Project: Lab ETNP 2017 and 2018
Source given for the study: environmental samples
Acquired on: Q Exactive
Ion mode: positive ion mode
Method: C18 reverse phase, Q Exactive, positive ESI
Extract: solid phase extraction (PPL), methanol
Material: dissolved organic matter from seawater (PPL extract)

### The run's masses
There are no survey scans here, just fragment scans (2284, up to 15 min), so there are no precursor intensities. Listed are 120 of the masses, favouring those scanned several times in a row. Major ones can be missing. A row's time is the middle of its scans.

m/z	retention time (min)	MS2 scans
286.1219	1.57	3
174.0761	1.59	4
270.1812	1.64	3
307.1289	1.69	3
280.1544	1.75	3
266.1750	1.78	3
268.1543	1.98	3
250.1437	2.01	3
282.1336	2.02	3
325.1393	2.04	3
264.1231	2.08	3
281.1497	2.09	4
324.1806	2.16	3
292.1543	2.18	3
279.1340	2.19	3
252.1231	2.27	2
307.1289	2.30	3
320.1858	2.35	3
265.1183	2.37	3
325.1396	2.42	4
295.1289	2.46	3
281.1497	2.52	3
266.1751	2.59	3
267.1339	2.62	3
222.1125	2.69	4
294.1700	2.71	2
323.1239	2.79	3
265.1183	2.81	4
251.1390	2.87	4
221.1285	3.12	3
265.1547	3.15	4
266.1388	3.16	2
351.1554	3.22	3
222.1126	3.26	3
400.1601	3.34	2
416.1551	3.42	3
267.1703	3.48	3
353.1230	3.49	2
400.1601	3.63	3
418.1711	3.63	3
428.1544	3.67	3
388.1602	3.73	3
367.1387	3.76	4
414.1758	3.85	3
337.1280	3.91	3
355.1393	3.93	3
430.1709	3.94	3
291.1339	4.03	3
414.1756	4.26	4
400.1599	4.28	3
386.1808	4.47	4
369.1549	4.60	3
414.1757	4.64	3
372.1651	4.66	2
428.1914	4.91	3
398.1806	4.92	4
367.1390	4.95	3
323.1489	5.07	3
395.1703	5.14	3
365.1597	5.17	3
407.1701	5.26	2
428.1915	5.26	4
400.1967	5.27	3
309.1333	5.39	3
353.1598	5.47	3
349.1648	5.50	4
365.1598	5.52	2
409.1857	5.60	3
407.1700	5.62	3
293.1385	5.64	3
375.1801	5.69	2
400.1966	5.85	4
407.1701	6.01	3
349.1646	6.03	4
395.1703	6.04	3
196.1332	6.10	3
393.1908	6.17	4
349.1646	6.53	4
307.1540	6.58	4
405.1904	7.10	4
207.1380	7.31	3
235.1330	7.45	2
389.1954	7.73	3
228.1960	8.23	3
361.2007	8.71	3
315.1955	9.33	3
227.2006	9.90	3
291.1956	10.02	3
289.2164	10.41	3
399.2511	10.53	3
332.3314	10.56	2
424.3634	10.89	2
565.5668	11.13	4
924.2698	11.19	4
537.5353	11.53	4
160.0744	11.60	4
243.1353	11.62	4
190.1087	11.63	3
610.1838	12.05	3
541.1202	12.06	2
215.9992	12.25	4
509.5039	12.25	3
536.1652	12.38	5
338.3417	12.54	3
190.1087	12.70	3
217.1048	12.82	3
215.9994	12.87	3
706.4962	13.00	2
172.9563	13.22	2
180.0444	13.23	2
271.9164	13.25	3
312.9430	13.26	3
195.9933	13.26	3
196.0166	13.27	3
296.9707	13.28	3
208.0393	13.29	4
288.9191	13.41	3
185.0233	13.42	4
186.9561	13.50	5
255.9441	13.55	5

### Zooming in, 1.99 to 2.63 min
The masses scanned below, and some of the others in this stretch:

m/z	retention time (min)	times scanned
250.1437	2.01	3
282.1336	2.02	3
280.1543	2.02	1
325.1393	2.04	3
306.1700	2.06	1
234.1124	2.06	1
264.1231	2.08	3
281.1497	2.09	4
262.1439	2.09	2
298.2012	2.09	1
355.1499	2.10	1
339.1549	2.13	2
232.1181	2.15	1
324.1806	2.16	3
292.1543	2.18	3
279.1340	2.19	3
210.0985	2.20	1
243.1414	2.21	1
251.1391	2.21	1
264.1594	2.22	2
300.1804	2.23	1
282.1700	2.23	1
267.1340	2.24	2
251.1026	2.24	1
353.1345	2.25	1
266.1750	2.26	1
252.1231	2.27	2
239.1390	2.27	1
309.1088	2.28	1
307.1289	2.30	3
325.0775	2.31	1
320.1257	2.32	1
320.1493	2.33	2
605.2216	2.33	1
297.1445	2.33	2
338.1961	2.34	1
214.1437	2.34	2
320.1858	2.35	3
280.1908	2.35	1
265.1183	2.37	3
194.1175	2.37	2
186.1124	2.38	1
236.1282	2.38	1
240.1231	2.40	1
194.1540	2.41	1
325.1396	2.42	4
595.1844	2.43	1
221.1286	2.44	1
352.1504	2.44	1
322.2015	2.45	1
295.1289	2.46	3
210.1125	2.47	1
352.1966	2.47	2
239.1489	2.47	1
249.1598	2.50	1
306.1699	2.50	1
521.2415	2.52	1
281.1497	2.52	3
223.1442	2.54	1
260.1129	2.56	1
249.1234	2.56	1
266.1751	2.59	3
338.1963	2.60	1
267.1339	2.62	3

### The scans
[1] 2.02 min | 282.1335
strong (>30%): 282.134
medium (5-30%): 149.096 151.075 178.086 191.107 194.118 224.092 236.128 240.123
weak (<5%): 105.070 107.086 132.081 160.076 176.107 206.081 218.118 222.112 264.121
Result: Ion C14H20NO5+, likely [M+H]+ of C14H19NO5; structure open. Likely class: Carboxylic acids and derivatives.
Assigned peaks:
  282.134 = C14H20NO5+ (precursor)
  240.123 = C12H18NO4+ loss of C2H2O
  236.128 = C13H18NO3+ loss of CH2O2
  224.092 = C11H14NO4+ loss of C3H6O
  222.112 = C12H16NO3+ loss of C2H4O2
  218.118 = C13H16NO2+ loss of CH2O2 + H2O
  206.081 = C11H12NO3+ loss of C3H8O2
  194.118 = C11H16NO2+ loss of C3H4O3
  191.107 = C12H15O2+ loss of C2H5NO3
  178.086 = C10H12NO2+ loss of C4H8O3
  176.107 = C11H14NO+ loss of C3H6O4
  160.076 = C10H10NO+ loss of C4H10O4
  151.075 = C9H11O2+ loss of C5H9NO3
  149.096 = C10H13O+ loss of C4H7NO4
  132.081 = C9H10N+ loss of C5H10O5
  107.086 = C8H11+ loss of C6H9NO5
  105.070 = C8H9+ loss of C6H11NO5
Possible structures for C14H19NO5 [M+H]+ (probability):
  CC(=O)C=CC=C(C)C1CNC(C(=O)O)C1CC(=O)O (in silico) 0.22
  something else 0.78

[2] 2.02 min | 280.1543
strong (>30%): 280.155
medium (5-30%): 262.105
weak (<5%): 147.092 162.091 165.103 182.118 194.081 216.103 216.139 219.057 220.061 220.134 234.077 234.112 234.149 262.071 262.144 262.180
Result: Ion formula probably C15H22NO4+.
Assigned peaks:
  280.155 = C15H22NO4+ (precursor)
  262.144 = C15H20NO3+ loss of H2O
  234.149 = C14H20NO2+ loss of CH2O2
  234.112 = C13H16NO3+ loss of C2H6O
  220.134 = C13H18NO2+ loss of C2H4O2
  216.139 = C14H18NO+ loss of CH2O2 + H2O
  216.103 = C13H14NO2+
  194.081 = C10H12NO3+ loss of C5H10O
  182.118 = C10H16NO2+ loss of C5H6O2
  162.091 = C10H12NO+ loss of C5H10O3

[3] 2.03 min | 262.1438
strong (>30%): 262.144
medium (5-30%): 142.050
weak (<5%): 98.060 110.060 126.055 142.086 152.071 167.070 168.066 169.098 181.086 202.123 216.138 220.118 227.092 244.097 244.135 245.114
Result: The ion is C15H20NO3+.
Assigned peaks:
  262.144 = C15H20NO3+ (precursor)
  216.138 = C14H18NO+ loss of CH2O2
  202.123 = C13H16NO+ loss of C2H4O2
  181.086 = C10H13O3+ loss of C5H7N
  168.066 = C8H10NO3+ loss of C7H10
  167.070 = C9H11O3+ loss of C6H9N
  152.071 = C8H10NO2+ loss of C7H10O
  142.086 = C7H12NO2+ loss of C8H8O
  142.050 = C6H8NO3+ loss of C9H12
  126.055 = C6H8NO2+ loss of C9H12O
  110.060 = C6H8NO+ loss of C9H12O2
  98.060 = C5H8NO+ loss of C10H12O2

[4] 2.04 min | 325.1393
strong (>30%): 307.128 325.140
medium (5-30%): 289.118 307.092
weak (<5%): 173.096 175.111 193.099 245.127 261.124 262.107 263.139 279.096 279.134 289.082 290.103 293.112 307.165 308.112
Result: The ion is C15H21N2O6+.
Assigned peaks:
  325.140 = C15H21N2O6+ (precursor)
  307.128 = C15H19N2O5+ loss of H2O
  290.103 = C15H16NO5+ loss of H2O + NH3
  289.118 = C15H17N2O4+ loss of 2 H2O
  279.134 = C14H19N2O4+ loss of CH2O2
  263.139 = C14H19N2O3+ loss of CH2O3
  262.107 = C14H16NO4+ loss of CH5NO2
  261.124 = C14H17N2O3+ loss of CH2O2 + H2O
  175.111 = C12H15O+ loss of C3H6N2O5
  173.096 = C12H13O+ loss of C3H8N2O5

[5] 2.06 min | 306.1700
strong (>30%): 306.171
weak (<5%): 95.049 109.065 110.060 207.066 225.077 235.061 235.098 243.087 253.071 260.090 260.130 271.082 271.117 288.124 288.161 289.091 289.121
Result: Ion formula probably C17H24NO4+.

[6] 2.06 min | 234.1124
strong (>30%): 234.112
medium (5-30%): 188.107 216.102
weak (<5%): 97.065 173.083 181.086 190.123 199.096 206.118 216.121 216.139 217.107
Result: The ion is C13H16NO3+.
Assigned peaks:
  234.112 = C13H16NO3+ (precursor)
  216.102 = C13H14NO2+ loss of H2O
  206.118 = C12H16NO2+ loss of CO
  190.123 = C12H16NO+ loss of CO2
  188.107 = C12H14NO+ loss of CH2O2
  181.086 = C10H13O3+ loss of C3H3N
  97.065 = C6H9O+ loss of C7H7NO2

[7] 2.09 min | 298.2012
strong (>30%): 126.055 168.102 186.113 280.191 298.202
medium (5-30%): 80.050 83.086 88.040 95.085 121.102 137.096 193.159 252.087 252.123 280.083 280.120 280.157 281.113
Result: The ion is C16H28NO4+.
Assigned peaks:
  298.202 = C16H28NO4+ (precursor)
  280.191 = C16H26NO3+ loss of H2O
  193.159 = C13H21O+ loss of C3H7NO3
  186.113 = C9H16NO3+ loss of C7H12O
  168.102 = C9H14NO2+ loss of C7H14O2
  137.096 = C9H13O+ loss of C7H15NO3
  126.055 = C6H8NO2+ loss of C10H20O2
  95.085 = C7H11+
  88.040 = C3H6NO2+
  83.086 = C6H11+
  80.050 = C5H6N+

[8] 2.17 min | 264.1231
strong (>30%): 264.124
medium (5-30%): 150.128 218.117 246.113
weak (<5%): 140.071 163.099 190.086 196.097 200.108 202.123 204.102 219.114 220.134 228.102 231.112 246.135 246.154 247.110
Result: The ion is C14H18NO4+.
Assigned peaks:
  264.124 = C14H18NO4+ (precursor)
  246.113 = C14H16NO3+ loss of H2O
  228.102 = C14H14NO2+ loss of 2 H2O
  220.134 = C13H18NO2+ loss of CO2
  218.117 = C13H16NO2+ loss of CH2O2
  204.102 = C12H14NO2+ loss of C2H4O2
  202.123 = C13H16NO+ loss of CH2O3
  200.108 = C13H14NO+ loss of CH2O2 + H2O
  196.097 = C10H14NO3+ loss of C4H4O
  190.086 = C11H12NO2+ loss of C3H6O2
  150.128 = C10H16N+ loss of C4H2O4
  140.071 = C7H10NO2+ loss of C7H8O2

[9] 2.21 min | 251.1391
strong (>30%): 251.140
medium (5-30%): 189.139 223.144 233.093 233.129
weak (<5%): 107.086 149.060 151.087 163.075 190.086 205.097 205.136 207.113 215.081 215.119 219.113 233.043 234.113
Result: The ion is C13H19N2O3+.
Assigned peaks:
  251.140 = C13H19N2O3+ (precursor)
  234.113 = C13H16NO3+ loss of NH3
  233.129 = C13H17N2O2+ loss of H2O
  223.144 = C12H19N2O2+ loss of CO
  219.113 = C12H15N2O2+ loss of CH4O
  207.113 = C11H15N2O2+ loss of C2H4O
  205.097 = C11H13N2O2+ loss of C2H6O
  190.086 = C11H12NO2+ loss of C2H7NO
  189.139 = C12H17N2+ loss of CH2O3
  163.075 = C10H11O2+ loss of C3H8N2O
  151.087 = C8H11N2O+ loss of C5H8O2
  149.060 = C9H9O2+ loss of C4H10N2O
  107.086 = C8H11+ loss of C5H8N2O3

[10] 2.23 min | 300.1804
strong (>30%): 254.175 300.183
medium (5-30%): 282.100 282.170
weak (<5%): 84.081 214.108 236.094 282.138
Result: The ion is C15H26NO5+.
Assigned peaks:
  300.183 = C15H26NO5+ (precursor)
  282.170 = C15H24NO4+ loss of H2O
  254.175 = C14H24NO3+ loss of CH2O2
  214.108 = C10H16NO4+ loss of C5H10O
  84.081 = C5H10N+

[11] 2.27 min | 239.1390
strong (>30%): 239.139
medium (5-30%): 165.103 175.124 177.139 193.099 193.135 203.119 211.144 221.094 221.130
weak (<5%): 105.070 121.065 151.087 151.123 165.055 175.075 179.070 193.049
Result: The ion is C12H19N2O3+.
Assigned peaks:
  239.139 = C12H19N2O3+ (precursor)
  221.130 = C12H17N2O2+ loss of H2O
  211.144 = C11H19N2O2+ loss of CO
  203.119 = C12H15N2O+ loss of 2 H2O
  179.070 = C10H11O3+ loss of C2H8N2
  177.139 = C11H17N2+ loss of CH2O3
  175.124 = C11H15N2+ loss of CH2O2 + H2O
  175.075 = C11H11O2+
  165.103 = C9H13N2O+ loss of C3H6O2
  165.055 = C9H9O3+ loss of C3H10N2
  151.123 = C9H15N2+ loss of C3H4O3
  151.087 = C8H11N2O+ loss of C4H8O2
  121.065 = C8H9O+ loss of C4H10N2O2
  105.070 = C8H9+ loss of C4H10N2O3

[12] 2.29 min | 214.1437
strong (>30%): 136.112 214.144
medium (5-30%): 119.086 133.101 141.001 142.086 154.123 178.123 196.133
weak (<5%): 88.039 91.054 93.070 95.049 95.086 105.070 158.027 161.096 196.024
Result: The ion is C11H20NO3+.
Assigned peaks:
  214.144 = C11H20NO3+ (precursor)
  196.133 = C11H18NO2+ loss of H2O
  178.123 = C11H16NO+ loss of 2 H2O
  161.096 = C11H13O+ loss of 2 H2O + NH3
  154.123 = C9H16NO+ loss of C2H4O2
  142.086 = C7H12NO2+ loss of C4H8O
  136.112 = C9H14N+ loss of C2H6O3
  119.086 = C9H11+
  105.070 = C8H9+
  95.086 = C7H11+ loss of C4H9NO3
  95.049 = C6H7O+ loss of C5H13NO2
  93.070 = C7H9+ loss of C4H11NO3
  91.054 = C7H7+
  88.039 = C3H6NO2+ loss of C8H14O

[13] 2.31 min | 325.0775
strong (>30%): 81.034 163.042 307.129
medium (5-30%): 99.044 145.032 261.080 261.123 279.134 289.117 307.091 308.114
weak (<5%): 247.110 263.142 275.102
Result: Probably not a sample metabolite as such: calcium adduct ion, CaC12H19N3O3S+.

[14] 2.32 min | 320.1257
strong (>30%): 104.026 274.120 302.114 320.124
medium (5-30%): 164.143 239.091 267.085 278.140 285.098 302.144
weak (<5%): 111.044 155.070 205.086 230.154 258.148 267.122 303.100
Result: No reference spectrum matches. Ranked ion formulas (unconfirmed): C18H19NNaO3+, score 0.15. Mass differences fit H2O to 302.114, CH2O2 to 274.120. Fragments with one fitting formula: 164.143 C11H18N+.

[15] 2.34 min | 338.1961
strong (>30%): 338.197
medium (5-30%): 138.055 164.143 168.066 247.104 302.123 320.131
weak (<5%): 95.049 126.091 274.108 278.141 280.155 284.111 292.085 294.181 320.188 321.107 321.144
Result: Ion formula probably C18H28NO5+. Another ion of the same compound would help confirm this.

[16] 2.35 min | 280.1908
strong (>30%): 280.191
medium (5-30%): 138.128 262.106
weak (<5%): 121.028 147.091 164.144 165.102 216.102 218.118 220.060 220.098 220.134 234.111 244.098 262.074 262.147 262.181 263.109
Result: Ion formula probably C16H26NO3+.

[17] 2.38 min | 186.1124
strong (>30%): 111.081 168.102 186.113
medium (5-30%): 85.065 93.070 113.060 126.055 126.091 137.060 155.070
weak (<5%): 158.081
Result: The ion is C9H16NO3+.
Assigned peaks:
  186.113 = C9H16NO3+ (precursor)
  168.102 = C9H14NO2+ loss of H2O
  158.081 = C7H12NO3+ loss of C2H4
  155.070 = C8H11O3+ loss of CH5N
  137.060 = C8H9O2+
  126.091 = C7H12NO+ loss of C2H4O2
  126.055 = C6H8NO2+ loss of C3H8O
  113.060 = C6H9O2+ loss of C3H7NO
  111.081 = C7H11O+ loss of C2H5NO2
  93.070 = C7H9+ loss of C2H7NO3
  85.065 = C5H9O+ loss of C4H7NO2

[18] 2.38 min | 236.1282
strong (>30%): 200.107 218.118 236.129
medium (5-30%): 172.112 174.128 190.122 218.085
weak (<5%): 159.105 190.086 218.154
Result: Ion C13H18NO3+, likely [M+H]+ of C13H17NO3; structure open.
Assigned peaks:
  236.129 = C13H18NO3+ (precursor)
  218.118 = C13H16NO2+ loss of H2O
  200.107 = C13H14NO+ loss of 2 H2O
  190.122 = C12H16NO+ loss of CH2O2
  190.086 = C11H12NO2+ loss of C2H6O
  174.128 = C12H16N+ loss of CH2O3
  172.112 = C12H14N+ loss of CH2O2 + H2O
Possible structures for C13H17NO3 [M+H]+ (probability):
  Virosine B, O=C1C=C2CC3C(O)CC2(O1)C1CCCCN31 0.08
  O=C1C=C2CC(O)C3CC2(O1)C1CCCCN31 0.04
  something else 0.88

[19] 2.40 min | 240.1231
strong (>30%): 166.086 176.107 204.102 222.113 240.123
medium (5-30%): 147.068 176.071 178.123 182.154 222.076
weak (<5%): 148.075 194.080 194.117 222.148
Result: Ion C12H18NO4+, likely [M+H]+ of C12H17NO4; structure open.
Assigned peaks:
  240.123 = C12H18NO4+ (precursor)
  222.113 = C12H16NO3+ loss of H2O
  204.102 = C12H14NO2+ loss of 2 H2O
  194.117 = C11H16NO2+ loss of CH2O2
  178.123 = C11H16NO+ loss of CH2O3
  176.107 = C11H14NO+ loss of CH2O2 + H2O
  176.071 = C10H10NO2+
  166.086 = C9H12NO2+ loss of C3H6O2
  148.075 = C9H10NO+ loss of C3H8O3

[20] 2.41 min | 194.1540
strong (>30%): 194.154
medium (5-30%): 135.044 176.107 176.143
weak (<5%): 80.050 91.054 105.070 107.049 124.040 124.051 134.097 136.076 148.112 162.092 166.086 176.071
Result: Ion C12H20NO+, likely [M+H]+ of C12H19NO; structure open.

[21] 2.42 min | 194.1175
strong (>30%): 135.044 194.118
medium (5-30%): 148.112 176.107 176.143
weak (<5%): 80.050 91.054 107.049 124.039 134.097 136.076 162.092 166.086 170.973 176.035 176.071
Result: Ion C11H16NO2+, likely [M+H]+ of C11H15NO2; structure open.
Assigned peaks:
  194.118 = C11H16NO2+ (precursor)
  176.107 = C11H14NO+ loss of H2O
  166.086 = C9H12NO2+ loss of C2H4
  162.092 = C10H12NO+ loss of CH4O
  148.112 = C10H14N+ loss of CH2O2
  136.076 = C8H10NO+ loss of C3H6O
  135.044 = C8H7O2+ loss of C3H9N
  134.097 = C9H12N+ loss of C2H4O2
  124.039 = C6H6NO2+ loss of C5H10
  107.049 = C7H7O+ loss of C4H9NO
  91.054 = C7H7+ loss of C4H9NO2
  80.050 = C5H6N+ loss of C6H10O2

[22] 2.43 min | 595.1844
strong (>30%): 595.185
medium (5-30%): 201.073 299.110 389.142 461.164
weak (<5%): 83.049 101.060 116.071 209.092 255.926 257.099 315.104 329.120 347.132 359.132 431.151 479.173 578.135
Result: Ion C22H36NaO17+, likely [M+Na]+ of C22H36O17; structure open. Likely class: Organooxygen compounds.
Assigned peaks:
  595.185 = C22H36NaO17+ (precursor)
  479.173 = C18H32NaO13+ loss of C4H4O4
  461.164 = C18H30NaO12+ loss of C4H6O5
  431.151 = C17H28NaO11+ loss of C5H8O6
  389.142 = C15H26NaO10+
  359.132 = C14H24NaO9+
  347.132 = C13H24NaO9+
  329.120 = C13H22NaO8+
  315.104 = C12H20NaO8+
  299.110 = C12H20NaO7+
  257.099 = C10H18NaO6+
  201.073 = C7H14NaO5+
  101.060 = C5H9O2+
  83.049 = C5H7O+

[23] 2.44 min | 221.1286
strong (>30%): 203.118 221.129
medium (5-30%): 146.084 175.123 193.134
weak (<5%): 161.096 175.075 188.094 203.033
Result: The ion is C12H17N2O2+.
Assigned peaks:
  221.129 = C12H17N2O2+ (precursor)
  203.118 = C12H15N2O+ loss of H2O
  193.134 = C11H17N2O+ loss of CO
  175.123 = C11H15N2+ loss of CH2O2
  175.075 = C11H11O2+ loss of CH6N2
  161.096 = C11H13O+ loss of CH4N2O
  146.084 = C9H10N2+•

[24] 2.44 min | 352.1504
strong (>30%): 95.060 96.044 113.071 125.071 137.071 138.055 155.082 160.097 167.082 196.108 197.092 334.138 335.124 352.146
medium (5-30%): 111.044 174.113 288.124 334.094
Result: The ion is C16H22N3O6+.
Assigned peaks:
  335.124 = C16H19N2O6+ loss of NH3
  197.092 = C9H13N2O3+ loss of C7H9NO3
  196.108 = C9H14N3O2+ loss of C7H8O4
  174.113 = C8H16NO3+ loss of C8H6N2O3
  167.082 = C8H11N2O2+ loss of C8H11NO4
  160.097 = C7H14NO3+ loss of C9H8N2O3
  155.082 = C7H11N2O2+ loss of C9H11NO4
  138.055 = C7H8NO2+
  137.071 = C7H9N2O+
  125.071 = C6H9N2O+
  113.071 = C5H9N2O+
  111.044 = C6H7O2+
  96.044 = C5H6NO+
  95.060 = C5H7N2+

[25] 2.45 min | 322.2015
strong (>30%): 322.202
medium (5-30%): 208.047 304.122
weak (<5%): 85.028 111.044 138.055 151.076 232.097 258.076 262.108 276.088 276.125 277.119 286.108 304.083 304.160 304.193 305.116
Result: Ion formula probably C18H28NO4+.

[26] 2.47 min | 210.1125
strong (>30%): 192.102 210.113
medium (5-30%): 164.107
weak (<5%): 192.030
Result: Ion C11H16NO3+, likely [M+H]+ of C11H15NO3; structure open.
Assigned peaks:
  210.113 = C11H16NO3+ (precursor)
  192.102 = C11H14NO2+ loss of H2O
  164.107 = C10H14NO+ loss of CH2O2
Possible structures for C11H15NO3 [M+H]+ (probability):
  C=CC1C(O)OC=C2C(=O)N(C)CCC21 0.12
  1-methyl-2-oxo-1-azaspiro[4.5]dec-6-ene-9-carboxylic acid, CN1C(=O)CCC12C=CCC(C(=O)O)C2 0.05
  something else 0.83

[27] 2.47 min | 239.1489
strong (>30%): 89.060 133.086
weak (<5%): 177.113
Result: Likely pentaethylene glycol, OCCOCCOCCOCCOCCO (C10H22O6, [M+H]+). Likely class: Organooxygen compounds.
Assigned peaks:
  177.113 = C8H17O4+ (piece *CCOCCOCCOCCO)
  89.060 = C4H9O2+ (piece *CCOCCO)
Possible structures for C10H22O6 [M+H]+ (probability):
  pentaethylene glycol, OCCOCCOCCOCCOCCO 0.83
  something else 0.17

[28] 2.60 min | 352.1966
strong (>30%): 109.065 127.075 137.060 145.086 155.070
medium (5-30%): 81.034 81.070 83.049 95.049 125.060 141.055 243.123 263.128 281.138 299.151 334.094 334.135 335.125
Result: Ion formula probably C15H30NO8+.
Assigned peaks:
  281.138 = C15H21O5+
  263.128 = C15H19O4+
  243.123 = C12H19O5+
  155.070 = C8H11O3+
  141.055 = C7H9O3+
  137.060 = C8H9O2+
  127.075 = C7H11O2+
  125.060 = C7H9O2+
  109.065 = C7H9O+
  95.049 = C6H7O+
  83.049 = C5H7O+
  81.070 = C6H9+
  81.034 = C5H5O+

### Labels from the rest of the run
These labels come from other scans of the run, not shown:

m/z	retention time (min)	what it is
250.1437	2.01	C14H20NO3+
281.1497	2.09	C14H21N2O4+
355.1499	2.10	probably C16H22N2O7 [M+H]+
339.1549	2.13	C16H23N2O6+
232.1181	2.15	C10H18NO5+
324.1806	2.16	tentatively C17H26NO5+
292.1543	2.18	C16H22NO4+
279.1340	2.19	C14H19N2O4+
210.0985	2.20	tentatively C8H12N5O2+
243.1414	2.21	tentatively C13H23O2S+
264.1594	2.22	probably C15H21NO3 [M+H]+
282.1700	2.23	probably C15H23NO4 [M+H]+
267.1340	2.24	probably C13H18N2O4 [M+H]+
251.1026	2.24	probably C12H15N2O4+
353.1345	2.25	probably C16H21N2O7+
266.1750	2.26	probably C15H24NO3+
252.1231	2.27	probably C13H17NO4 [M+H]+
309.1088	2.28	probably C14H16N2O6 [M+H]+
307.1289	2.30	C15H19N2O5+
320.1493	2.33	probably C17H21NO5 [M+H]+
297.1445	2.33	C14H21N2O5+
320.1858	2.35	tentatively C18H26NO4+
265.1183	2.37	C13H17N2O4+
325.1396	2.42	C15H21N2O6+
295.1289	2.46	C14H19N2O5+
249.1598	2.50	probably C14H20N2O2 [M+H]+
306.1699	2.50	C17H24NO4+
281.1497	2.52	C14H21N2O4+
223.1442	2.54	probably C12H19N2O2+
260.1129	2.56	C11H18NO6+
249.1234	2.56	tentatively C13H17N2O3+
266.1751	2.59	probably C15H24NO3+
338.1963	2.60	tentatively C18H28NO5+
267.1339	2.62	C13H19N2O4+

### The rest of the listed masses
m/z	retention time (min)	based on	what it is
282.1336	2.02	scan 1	probably C14H19NO5 [M+H]+
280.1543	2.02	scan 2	tentatively C15H22NO4+
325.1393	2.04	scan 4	C15H21N2O6+
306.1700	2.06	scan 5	tentatively C17H24NO4+
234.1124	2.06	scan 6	C13H16NO3+
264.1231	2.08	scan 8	C14H18NO4+
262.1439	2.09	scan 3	C15H20NO3+
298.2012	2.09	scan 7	C16H28NO4+
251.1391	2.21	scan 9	C13H19N2O3+
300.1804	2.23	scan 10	C15H26NO5+
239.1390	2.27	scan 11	C12H19N2O3+
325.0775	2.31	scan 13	probably a calcium adduct ion
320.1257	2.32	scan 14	unknown
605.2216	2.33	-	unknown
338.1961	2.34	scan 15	tentatively C18H28NO5+
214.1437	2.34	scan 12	C11H20NO3+
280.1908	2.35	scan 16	tentatively C16H26NO3+
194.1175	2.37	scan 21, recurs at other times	probably C11H15NO2 [M+H]+ (perhaps background, or a peak's tail)
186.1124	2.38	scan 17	C9H16NO3+
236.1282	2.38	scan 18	probably C13H17NO3 [M+H]+
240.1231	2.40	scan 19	probably C12H17NO4 [M+H]+
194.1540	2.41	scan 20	probably C12H19NO [M+H]+
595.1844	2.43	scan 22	probably C22H36O17 [M+Na]+
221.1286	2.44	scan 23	C12H17N2O2+
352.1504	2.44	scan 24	C16H22N3O6+
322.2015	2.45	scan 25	tentatively C18H28NO4+
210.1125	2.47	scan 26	probably C11H15NO3 [M+H]+
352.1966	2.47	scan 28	tentatively C15H30NO8+
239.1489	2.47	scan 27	likely pentaethylene glycol, C10H22O6 [M+H]+, usually a lab contaminant
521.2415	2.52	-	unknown